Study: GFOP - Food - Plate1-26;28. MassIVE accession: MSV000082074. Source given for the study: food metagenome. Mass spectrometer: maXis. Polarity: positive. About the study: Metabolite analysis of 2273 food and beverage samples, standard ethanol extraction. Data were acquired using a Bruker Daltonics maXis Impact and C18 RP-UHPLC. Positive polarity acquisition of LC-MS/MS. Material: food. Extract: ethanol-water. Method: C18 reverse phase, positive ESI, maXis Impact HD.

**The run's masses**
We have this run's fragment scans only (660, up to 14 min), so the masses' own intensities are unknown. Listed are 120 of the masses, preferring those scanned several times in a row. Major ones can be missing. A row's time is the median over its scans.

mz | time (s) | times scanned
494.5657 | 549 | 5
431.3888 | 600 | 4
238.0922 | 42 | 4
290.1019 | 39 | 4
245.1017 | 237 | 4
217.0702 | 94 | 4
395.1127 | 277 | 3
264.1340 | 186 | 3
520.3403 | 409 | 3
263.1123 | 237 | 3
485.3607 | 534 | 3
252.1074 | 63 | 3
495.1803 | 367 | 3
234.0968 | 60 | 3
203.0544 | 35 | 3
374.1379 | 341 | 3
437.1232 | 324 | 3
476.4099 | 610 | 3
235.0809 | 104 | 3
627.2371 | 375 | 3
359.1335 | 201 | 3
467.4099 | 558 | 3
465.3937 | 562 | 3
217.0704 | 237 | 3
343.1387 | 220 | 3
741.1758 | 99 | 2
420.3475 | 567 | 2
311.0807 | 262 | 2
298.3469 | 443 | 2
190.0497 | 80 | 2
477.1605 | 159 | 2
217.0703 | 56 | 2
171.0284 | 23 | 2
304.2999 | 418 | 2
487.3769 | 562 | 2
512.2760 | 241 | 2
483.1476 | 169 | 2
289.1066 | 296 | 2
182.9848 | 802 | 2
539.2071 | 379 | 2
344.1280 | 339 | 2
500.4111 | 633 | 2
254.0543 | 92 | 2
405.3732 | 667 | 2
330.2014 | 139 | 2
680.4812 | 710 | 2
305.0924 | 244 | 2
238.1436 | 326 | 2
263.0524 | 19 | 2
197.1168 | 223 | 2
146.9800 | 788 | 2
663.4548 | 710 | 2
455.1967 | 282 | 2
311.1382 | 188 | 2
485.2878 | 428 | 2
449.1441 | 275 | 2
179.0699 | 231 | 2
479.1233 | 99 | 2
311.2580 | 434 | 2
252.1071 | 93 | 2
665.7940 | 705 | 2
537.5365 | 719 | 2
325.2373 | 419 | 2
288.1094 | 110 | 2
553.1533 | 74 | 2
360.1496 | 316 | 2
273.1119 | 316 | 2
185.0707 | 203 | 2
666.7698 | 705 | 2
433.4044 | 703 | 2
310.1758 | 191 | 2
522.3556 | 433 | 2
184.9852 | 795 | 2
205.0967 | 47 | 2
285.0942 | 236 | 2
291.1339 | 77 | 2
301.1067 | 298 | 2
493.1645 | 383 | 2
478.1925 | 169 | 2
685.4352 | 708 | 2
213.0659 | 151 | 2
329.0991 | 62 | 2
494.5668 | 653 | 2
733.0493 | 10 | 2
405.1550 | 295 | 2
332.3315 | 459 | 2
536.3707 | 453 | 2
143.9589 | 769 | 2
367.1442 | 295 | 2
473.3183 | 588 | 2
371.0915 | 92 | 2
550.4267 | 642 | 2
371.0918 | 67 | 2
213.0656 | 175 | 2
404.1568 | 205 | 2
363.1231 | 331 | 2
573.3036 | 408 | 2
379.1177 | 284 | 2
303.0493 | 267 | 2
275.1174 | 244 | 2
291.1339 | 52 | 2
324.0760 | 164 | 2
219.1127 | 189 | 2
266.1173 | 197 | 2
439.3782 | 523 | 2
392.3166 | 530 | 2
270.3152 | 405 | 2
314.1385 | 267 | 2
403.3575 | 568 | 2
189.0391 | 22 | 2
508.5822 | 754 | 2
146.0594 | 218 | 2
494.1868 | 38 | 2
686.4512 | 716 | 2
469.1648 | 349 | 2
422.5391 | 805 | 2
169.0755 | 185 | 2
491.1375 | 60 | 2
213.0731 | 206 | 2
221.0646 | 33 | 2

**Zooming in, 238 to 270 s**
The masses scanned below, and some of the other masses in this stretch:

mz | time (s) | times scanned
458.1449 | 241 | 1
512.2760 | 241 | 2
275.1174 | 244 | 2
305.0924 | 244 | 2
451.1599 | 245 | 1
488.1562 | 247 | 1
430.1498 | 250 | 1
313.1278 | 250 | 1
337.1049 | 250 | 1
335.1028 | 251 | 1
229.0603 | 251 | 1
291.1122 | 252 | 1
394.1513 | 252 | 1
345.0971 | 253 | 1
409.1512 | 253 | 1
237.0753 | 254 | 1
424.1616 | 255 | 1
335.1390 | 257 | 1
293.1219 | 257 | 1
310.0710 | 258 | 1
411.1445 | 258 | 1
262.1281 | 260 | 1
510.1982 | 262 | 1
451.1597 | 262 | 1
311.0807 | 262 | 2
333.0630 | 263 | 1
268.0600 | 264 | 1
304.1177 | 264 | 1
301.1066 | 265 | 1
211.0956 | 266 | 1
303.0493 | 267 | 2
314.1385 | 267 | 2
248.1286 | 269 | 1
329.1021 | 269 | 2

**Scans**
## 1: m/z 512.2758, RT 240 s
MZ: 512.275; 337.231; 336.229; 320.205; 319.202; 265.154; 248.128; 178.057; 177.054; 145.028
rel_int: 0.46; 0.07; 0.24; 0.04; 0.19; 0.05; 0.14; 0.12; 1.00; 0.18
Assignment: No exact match. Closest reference: Di-feruloyl-spermidine, COc1cc(C=CC(=O)NCCCCNCCCNC(=O)C=Cc2ccc(O)c(OC)c2)ccc1O ([M+H]+ 498.2599), shifted by +14.0157 (+CH2). Likely C28H37N3O6, observed as [M+H]+. Likely change: one more CH2 (methylated form or homolog). The formula is firmer than the structure.
Peak formulas, by exact mass: m/z 145.028 C9H5O2+; m/z 177.054 C10H9O3+; m/z 248.128 C14H18NO3+; m/z 319.202 C18H27N2O3+; m/z 512.275 C28H38N3O6+ (precursor)

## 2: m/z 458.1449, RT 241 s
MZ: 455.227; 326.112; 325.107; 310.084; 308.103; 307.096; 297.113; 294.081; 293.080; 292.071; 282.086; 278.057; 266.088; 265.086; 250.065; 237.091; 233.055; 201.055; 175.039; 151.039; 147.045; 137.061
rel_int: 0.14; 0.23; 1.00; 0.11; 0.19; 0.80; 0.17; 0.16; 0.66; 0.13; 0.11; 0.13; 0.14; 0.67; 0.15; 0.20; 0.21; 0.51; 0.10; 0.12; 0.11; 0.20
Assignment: Ion C23H24NO9+, likely [M+H]+ of C23H23NO9; structure open. (p = 0.88). Likely class: Stilbenes.
Peak formulas, by exact mass: m/z 151.039 C8H7O3+; m/z 175.039 C10H7O3+; m/z 237.091 C16H13O2+; m/z 265.086 C17H13O3+; m/z 278.057 C17H10O4+•; m/z 292.071 C18H12O4+•; m/z 293.080 C18H13O4+; m/z 297.113 C21H15NO+•; m/z 307.096 C19H15O4+; m/z 308.103 C19H16O4+•; m/z 310.084 C21H12NO2+; m/z 325.107 C19H17O5+

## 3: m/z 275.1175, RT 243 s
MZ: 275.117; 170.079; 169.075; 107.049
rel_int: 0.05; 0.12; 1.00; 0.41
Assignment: Ion formula probably C18H15N2O+. (p = 0.71).
Peak formulas, by exact mass: m/z 107.049 C7H7O+; m/z 169.075 C11H9N2+; m/z 275.117 C18H15N2O+ (precursor)

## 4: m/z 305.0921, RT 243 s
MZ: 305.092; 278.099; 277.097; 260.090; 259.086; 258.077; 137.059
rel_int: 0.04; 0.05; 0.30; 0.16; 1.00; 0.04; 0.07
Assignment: Ion C18H13N2O3+, likely [M+H]+ of C18H12N2O3; structure open. (p = 0.98).
Structure candidates for C18H12N2O3 [M+H]+, most likely first: 0.47 O=C(O)c1cc2c([nH]c3ccccc32)c(-c2ccc(O)cc2)n1; 0.13 O=C(O)c1cc2c([nH]c3ccccc32)c(-c2cccc(O)c2)n1; 0.05 6-phenoxy-9H-pyrido[3,4-b]indole-3-carboxylic acid, O=C(O)c1cc2c(cn1)[nH]c1ccc(Oc3ccccc3)cc12; 0.35 other
Peak formulas, by exact mass: m/z 259.086 C17H11N2O+ (CH2O2 lost); m/z 277.097 C17H13N2O2+ (CO lost); m/z 305.092 C18H13N2O3+ (precursor)

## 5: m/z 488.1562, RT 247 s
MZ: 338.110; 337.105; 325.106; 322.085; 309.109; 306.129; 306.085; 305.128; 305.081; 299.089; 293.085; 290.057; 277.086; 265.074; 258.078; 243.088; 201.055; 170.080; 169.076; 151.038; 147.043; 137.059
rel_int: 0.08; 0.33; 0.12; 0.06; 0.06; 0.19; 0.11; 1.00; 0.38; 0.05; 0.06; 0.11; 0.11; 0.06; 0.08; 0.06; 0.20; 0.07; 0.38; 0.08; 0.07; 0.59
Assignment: Ion formula probably C24H26NO10+. A better scan would help confirm this. (p = 0.66).
Peak formulas, by exact mass: m/z 137.059 C8H9O2+; m/z 151.038 C8H7O3+; m/z 201.055 C12H9O3+; m/z 277.086 C18H13O3+; m/z 290.057 C18H10O4+•; m/z 293.085 C11H17O9+; m/z 305.081 C19H13O4+; m/z 322.085 C22H12NO2+; m/z 325.106 C19H17O5+; m/z 337.105 C20H17O5+

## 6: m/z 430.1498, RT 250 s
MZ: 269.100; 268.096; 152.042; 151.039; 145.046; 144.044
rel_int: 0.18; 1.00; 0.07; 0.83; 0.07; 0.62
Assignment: Ion formula probably C22H24NO8+. (p = 0.61).
Peak formulas, by exact mass: m/z 144.044 C9H6NO+; m/z 151.039 C8H7O3+; m/z 268.096 C16H14NO3+

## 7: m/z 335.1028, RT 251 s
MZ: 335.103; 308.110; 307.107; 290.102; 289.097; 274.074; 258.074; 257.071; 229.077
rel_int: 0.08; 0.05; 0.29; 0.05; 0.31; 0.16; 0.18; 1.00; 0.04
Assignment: Tentatively COc1cc(-c2nc(C(=O)O)cc3c2[nH]c2ccccc23)ccc1O (C19H14N2O4, [M+H]+). (p = 0.60). Likely class: Harmala alkaloids.
Structure candidates for C19H14N2O4 [M+H]+, most likely first: 0.60 COc1cc(-c2nc(C(=O)O)cc3c2[nH]c2ccccc23)ccc1O; 0.40 other
Peak formulas, by exact mass: m/z 257.071 C17H9N2O+ (C2H6O3 lost); m/z 274.074 C17H10N2O2+•; m/z 289.097 C18H13N2O2+ (CH2O2 lost); m/z 307.107 C18H15N2O3+ (CO lost); m/z 335.103 C19H15N2O4+ (precursor)

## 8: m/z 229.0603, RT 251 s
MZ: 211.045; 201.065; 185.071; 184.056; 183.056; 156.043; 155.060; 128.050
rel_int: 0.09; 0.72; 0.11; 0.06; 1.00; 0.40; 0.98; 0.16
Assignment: Ion formula C12H9N2O3+; adduct and structure open. (p = 1.00).
Peak formulas, by exact mass: m/z 128.050 C9H6N+; m/z 155.060 C10H7N2+ (C2H2O3 lost); m/z 156.043 C10H6NO+ (C2H3NO2 lost); m/z 183.056 C11H7N2O+ (CH2O2 lost); m/z 185.071 C11H9N2O+ (CO2 lost); m/z 201.065 C11H9N2O2+ (CO lost)

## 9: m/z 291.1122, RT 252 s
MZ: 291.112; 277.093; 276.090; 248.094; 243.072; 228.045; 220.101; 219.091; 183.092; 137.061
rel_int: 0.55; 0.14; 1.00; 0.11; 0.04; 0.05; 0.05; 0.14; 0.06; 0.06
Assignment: Ion formula probably C18H15N2O2+. (p = 0.76).
Peak formulas, by exact mass: m/z 183.092 C12H11N2+; m/z 219.091 C15H11N2+ (C3H4O2 lost); m/z 248.094 C16H12N2O+•; m/z 276.090 C17H12N2O2+•; m/z 291.112 C18H15N2O2+ (precursor)

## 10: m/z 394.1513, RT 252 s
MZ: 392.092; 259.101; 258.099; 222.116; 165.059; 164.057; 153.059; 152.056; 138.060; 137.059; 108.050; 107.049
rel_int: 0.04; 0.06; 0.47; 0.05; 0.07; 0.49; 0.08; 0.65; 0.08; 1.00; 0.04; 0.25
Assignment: Ion formula probably C20H20N5O4+. (p = 0.60).
Peak formulas, by exact mass: m/z 107.049 C7H7O+; m/z 137.059 C8H9O2+; m/z 152.056 C5H6N5O+; m/z 164.057 C6H6N5O+; m/z 258.099 C12H12N5O2+

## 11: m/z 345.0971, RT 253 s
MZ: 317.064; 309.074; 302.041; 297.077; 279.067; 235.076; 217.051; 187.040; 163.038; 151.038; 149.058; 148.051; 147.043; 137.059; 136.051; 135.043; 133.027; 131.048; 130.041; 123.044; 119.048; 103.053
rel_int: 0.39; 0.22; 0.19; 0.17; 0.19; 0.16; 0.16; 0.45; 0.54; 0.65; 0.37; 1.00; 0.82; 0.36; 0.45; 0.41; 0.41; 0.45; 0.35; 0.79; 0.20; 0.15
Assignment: Ion C18H17O7+, likely [M+H]+ of C18H16O7; structure open. (p = 0.99).
Structure candidates for C18H16O7 [M+H]+, most likely first: 0.19 O=C(O)C=Cc1ccc2c(c1)OC(CO)C(c1ccc(O)c(O)c1)O2; 0.11 Isoamericanoic acid A, O=C(O)C=Cc1ccc2c(c1)OC(c1ccc(O)c(O)c1)C(CO)O2; 0.70 other
Peak formulas, by exact mass: m/z 103.053 C8H7+; m/z 119.048 C8H7O+; m/z 123.044 C7H7O2+; m/z 130.041 C9H6O+•; m/z 131.048 C9H7O+; m/z 135.043 C8H7O2+; m/z 136.051 C8H8O2+•; m/z 137.059 C8H9O2+; m/z 147.043 C9H7O2+; m/z 148.051 C9H8O2+•; m/z 151.038 C8H7O3+; m/z 163.038 C9H7O3+; m/z 302.041 C15H10O7+•; m/z 309.074 C18H13O5+ (2 H2O lost); m/z 317.064 C16H13O7+ (C2H4 lost)

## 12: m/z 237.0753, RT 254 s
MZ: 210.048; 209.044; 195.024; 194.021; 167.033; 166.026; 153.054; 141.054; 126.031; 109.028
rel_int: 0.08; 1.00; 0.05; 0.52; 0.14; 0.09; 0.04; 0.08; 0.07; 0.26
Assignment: Ion C12H13O5+, likely [M+H]+ of C12H12O5; structure open. (p = 0.97).
Structure candidates for C12H12O5 [M+H]+, most likely first: 0.09 CCOc1cc(=O)oc2cc(O)c(OC)cc12 (in silico); 0.04 CCOc1cc(=O)oc2cc(OC)c(O)cc12 (in silico); 0.87 other
Peak formulas, by exact mass: m/z 109.028 C6H5O2+; m/z 141.054 C7H9O3+ (C5H4O2 lost); m/z 153.054 C8H9O3+ (C4H4O2 lost); m/z 167.033 C8H7O4+ (C4H6O lost); m/z 194.021 C9H6O5+•; m/z 209.044 C10H9O5+ (C2H4 lost)

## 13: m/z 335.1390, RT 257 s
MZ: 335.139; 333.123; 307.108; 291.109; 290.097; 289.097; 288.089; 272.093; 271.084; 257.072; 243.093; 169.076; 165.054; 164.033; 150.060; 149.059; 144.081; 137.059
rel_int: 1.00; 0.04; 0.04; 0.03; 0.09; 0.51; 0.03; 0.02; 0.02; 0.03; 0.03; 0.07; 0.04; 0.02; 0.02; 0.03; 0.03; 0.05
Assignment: Ion formula probably C20H19N2O3+. (p = 0.59).
Peak formulas, by exact mass: m/z 137.059 C8H9O2+; m/z 144.081 C10H10N+; m/z 149.059 C9H9O2+; m/z 164.033 C8H6NO3+; m/z 165.054 C9H9O3+; m/z 169.076 C11H9N2+; m/z 289.097 C18H13N2O2+ (C2H6O lost); m/z 307.108 C18H15N2O3+ (C2H4 lost); m/z 335.139 C20H19N2O3+ (precursor)

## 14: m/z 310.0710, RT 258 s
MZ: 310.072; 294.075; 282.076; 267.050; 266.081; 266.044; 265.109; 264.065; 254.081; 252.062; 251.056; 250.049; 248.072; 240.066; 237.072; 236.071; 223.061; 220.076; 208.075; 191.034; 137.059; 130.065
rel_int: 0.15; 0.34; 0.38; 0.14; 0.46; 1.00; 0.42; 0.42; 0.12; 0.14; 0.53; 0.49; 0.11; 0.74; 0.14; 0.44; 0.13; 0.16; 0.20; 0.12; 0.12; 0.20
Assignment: Ion formula C17H12NO5+; adduct and structure open. (p = 0.92).
Peak formulas, by exact mass: m/z 130.065 C9H8N+; m/z 191.034 C10H7O4+; m/z 208.075 C14H10NO+; m/z 220.076 C15H10NO+ (C2H2O4 lost); m/z 223.061 C14H9NO2+•; m/z 240.066 C14H10NO3+ (C3H2O2 lost); m/z 250.049 C15H8NO3+ (C2H4O2 lost); m/z 251.056 C15H9NO3+•; m/z 254.081 C15H12NO3+ (C2O2 lost); m/z 264.065 C16H10NO3+ (CH2O2 lost); m/z 266.044 C15H8NO4+ (C2H4O lost); m/z 266.081 C16H12NO3+ (CO2 lost); m/z 282.076 C16H12NO4+ (CO lost); m/z 310.072 C17H12NO5+ (precursor)

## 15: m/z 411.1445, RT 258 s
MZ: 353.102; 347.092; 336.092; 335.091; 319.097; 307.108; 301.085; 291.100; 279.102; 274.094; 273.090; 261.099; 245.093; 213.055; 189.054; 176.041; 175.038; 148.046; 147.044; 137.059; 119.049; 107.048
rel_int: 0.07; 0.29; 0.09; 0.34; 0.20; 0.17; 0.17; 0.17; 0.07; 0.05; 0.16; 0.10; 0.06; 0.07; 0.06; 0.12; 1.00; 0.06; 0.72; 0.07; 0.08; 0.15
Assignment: Ion formula probably C23H23O7+. (p = 0.57).
Peak formulas, by exact mass: m/z 107.048 C7H7O+; m/z 119.049 C8H7O+; m/z 137.059 C8H9O2+; m/z 147.044 C9H7O2+; m/z 175.038 C10H7O3+; m/z 189.054 C11H9O3+; m/z 273.090 C19H13O2+; m/z 291.100 C19H15O3+; m/z 301.085 C20H13O3+; m/z 319.097 C20H15O4+ (C3H8O3 lost); m/z 335.091 C20H15O5+ (C3H8O2 lost); m/z 347.092 C21H15O5+; m/z 353.102 C20H17O6+ (C3H6O lost)

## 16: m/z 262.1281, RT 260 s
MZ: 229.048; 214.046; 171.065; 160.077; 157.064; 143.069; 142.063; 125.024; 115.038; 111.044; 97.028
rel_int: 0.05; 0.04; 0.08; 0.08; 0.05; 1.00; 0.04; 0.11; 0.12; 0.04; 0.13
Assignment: Ion formula probably C11H20NO6+. (p = 0.83).
Peak formulas, by exact mass: m/z 97.028 C5H5O2+; m/z 111.044 C6H7O2+; m/z 115.038 C5H7O3+; m/z 125.024 C6H5O3+; m/z 143.069 C7H11O3+; m/z 171.065 C8H11O4+ (C3H9NO2 lost)

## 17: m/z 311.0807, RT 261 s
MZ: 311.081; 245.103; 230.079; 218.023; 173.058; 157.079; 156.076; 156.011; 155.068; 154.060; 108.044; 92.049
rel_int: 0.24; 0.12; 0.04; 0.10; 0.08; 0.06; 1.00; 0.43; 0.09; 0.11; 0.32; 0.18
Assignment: [M+H]+ of C12H14N4O4S, probably Sulfadimethoxine, COc1cc(NS(=O)(=O)c2ccc(N)cc2)nc(OC)n1. (p = 0.79). Likely class: Benzene and substituted derivatives.
Structure candidates for C12H14N4O4S [M+H]+, most likely first: 0.79 Sulfadimethoxine, COc1cc(NS(=O)(=O)c2ccc(N)cc2)nc(OC)n1; 0.09 sulphamoprine, COc1cc(OC)nc(NS(=O)(=O)c2ccc(N)cc2)n1; 0.05 Sulfadoxine, COc1ncnc(NS(=O)(=O)c2ccc(N)cc2)c1OC; 0.07 other
Peak formulas, by exact mass: m/z 92.049 C6H6N+; m/z 108.044 C6H6NO+; m/z 154.060 C6H8N3O2+; m/z 156.011 C6H6NO2S+; m/z 156.076 C6H10N3O2+; m/z 218.023 C6H8N3O4S+ (C6H7N lost); m/z 245.103 C12H13N4O2+ (H2O2S lost); m/z 311.081 C12H15N4O4S+ (precursor)

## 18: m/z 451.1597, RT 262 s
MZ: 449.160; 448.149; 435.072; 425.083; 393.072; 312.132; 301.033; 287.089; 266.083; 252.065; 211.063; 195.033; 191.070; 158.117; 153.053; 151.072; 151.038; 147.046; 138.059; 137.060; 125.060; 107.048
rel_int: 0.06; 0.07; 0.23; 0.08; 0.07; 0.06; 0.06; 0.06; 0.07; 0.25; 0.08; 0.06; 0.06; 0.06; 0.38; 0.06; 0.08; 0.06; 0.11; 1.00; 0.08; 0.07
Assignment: Ion formula probably C22H27O10+. (p = 0.86).
Peak formulas, by exact mass: m/z 107.048 C7H7O+; m/z 125.060 C7H9O2+; m/z 137.060 C8H9O2+; m/z 151.038 C8H7O3+; m/z 191.070 C11H11O3+

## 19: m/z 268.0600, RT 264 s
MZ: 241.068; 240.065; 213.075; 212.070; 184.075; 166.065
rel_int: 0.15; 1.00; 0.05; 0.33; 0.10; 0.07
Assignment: Ion formula C15H10NO4+; adduct and structure open. (p = 0.96).
Peak formulas, by exact mass: m/z 166.065 C12H8N+; m/z 184.075 C12H10NO+ (C3O3 lost); m/z 212.070 C13H10NO2+ (C2O2 lost); m/z 240.065 C14H10NO3+ (CO lost)

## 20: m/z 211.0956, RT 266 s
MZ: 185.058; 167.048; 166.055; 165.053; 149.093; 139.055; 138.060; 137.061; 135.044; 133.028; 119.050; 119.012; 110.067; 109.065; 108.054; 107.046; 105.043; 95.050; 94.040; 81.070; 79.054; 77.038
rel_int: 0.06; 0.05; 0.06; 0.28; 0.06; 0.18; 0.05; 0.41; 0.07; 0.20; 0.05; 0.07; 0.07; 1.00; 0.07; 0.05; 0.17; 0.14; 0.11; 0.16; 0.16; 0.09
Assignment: Ion formula probably C11H15O4+. (p = 0.79).
Peak formulas, by exact mass: m/z 77.038 C6H5+; m/z 79.054 C6H7+; m/z 81.070 C6H9+; m/z 95.050 C6H7O+; m/z 109.065 C7H9O+; m/z 133.028 C8H5O2+; m/z 135.044 C8H7O2+ (C3H8O2 lost)

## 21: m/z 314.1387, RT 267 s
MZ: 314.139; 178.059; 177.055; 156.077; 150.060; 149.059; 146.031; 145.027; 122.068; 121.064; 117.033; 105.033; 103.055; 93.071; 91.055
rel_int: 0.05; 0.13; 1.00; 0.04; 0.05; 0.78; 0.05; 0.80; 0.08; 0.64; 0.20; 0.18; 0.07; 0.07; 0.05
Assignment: Ion formula C18H20NO4+; adduct and structure open. (p = 1.00). Likely class: Phenols.
Peak formulas, by exact mass: m/z 91.055 C7H7+; m/z 103.055 C8H7+; m/z 105.033 C7H5O+; m/z 117.033 C8H5O+; m/z 121.064 C8H9O+; m/z 145.027 C9H5O2+; m/z 149.059 C9H9O2+; m/z 177.055 C10H9O3+; m/z 314.139 C18H20NO4+ (precursor)

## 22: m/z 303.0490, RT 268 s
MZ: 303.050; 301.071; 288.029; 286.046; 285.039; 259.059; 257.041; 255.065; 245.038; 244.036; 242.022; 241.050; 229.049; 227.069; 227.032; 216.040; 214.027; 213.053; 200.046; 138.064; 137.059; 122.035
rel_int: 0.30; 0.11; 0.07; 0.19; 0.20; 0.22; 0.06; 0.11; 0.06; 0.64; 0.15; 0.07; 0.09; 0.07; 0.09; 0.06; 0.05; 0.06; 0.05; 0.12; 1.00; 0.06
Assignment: Ion formula probably C15H11O7+.

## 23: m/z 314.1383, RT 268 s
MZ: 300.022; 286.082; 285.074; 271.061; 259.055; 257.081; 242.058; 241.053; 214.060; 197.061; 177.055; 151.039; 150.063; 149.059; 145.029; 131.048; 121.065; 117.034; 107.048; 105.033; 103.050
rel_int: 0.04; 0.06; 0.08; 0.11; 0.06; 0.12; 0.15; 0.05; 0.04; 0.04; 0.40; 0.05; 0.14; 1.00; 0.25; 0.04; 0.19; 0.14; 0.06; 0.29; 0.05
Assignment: Ion formula C18H20NO4+; adduct and structure open. (p = 0.98). Likely class: Phenols. A better scan would help confirm this.
Peak formulas, by exact mass: m/z 105.033 C7H5O+; m/z 107.048 C7H7O+; m/z 121.065 C8H9O+; m/z 131.048 C9H7O+; m/z 145.029 C9H5O2+; m/z 149.059 C9H9O2+; m/z 151.039 C8H7O3+; m/z 177.055 C10H9O3+; m/z 242.058 C14H10O4+•

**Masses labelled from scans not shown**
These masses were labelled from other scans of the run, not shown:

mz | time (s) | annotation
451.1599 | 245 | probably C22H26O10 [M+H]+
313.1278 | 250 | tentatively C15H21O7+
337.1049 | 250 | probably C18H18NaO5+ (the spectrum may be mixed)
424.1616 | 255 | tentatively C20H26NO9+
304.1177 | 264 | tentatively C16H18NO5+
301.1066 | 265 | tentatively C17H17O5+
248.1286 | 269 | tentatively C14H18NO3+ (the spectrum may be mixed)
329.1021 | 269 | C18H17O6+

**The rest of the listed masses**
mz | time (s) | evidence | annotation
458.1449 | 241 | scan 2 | probably C23H23NO9 [M+H]+
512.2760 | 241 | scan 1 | probably C28H37N3O6 [M+H]+
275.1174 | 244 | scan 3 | tentatively C18H15N2O+
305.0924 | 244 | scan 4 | probably C18H12N2O3 [M+H]+
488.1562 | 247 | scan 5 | tentatively C24H26NO10+
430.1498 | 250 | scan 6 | tentatively C22H24NO8+
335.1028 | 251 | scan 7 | tentatively COc1cc(-c2nc(C(=O)O)cc3c2[nH]c2ccccc23)ccc1O, C19H14N2O4 [M+H]+
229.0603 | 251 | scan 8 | C12H9N2O3+
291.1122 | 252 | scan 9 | tentatively C18H15N2O2+
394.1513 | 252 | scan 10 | tentatively C20H20N5O4+
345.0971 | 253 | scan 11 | probably C18H16O7 [M+H]+
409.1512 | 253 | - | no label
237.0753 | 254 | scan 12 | probably C12H12O5 [M+H]+
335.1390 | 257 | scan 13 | tentatively C20H19N2O3+
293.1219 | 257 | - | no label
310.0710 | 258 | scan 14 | C17H12NO5+
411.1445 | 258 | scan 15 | tentatively C23H23O7+
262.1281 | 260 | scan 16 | tentatively C11H20NO6+
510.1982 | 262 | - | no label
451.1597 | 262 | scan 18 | tentatively C22H27O10+
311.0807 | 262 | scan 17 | likely Sulfadimethoxine, C12H14N4O4S [M+H]+, often an added standard
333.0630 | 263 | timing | probably [M+Na]+ of the molecule that gives 311.0807 (likely Sulfadimethoxine), often an added standard
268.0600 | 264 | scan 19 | C15H10NO4+
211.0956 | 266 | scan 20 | tentatively C11H15O4+
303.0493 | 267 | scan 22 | tentatively C15H11O7+
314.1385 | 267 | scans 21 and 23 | C18H20NO4+

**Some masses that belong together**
- At 262 s, 2 masses probably come from one molecule, likely Sulfadimethoxine (C12H14N4O4S), often an added standard: 311.0807 [M+H]+ and 333.0630 [M+Na]+.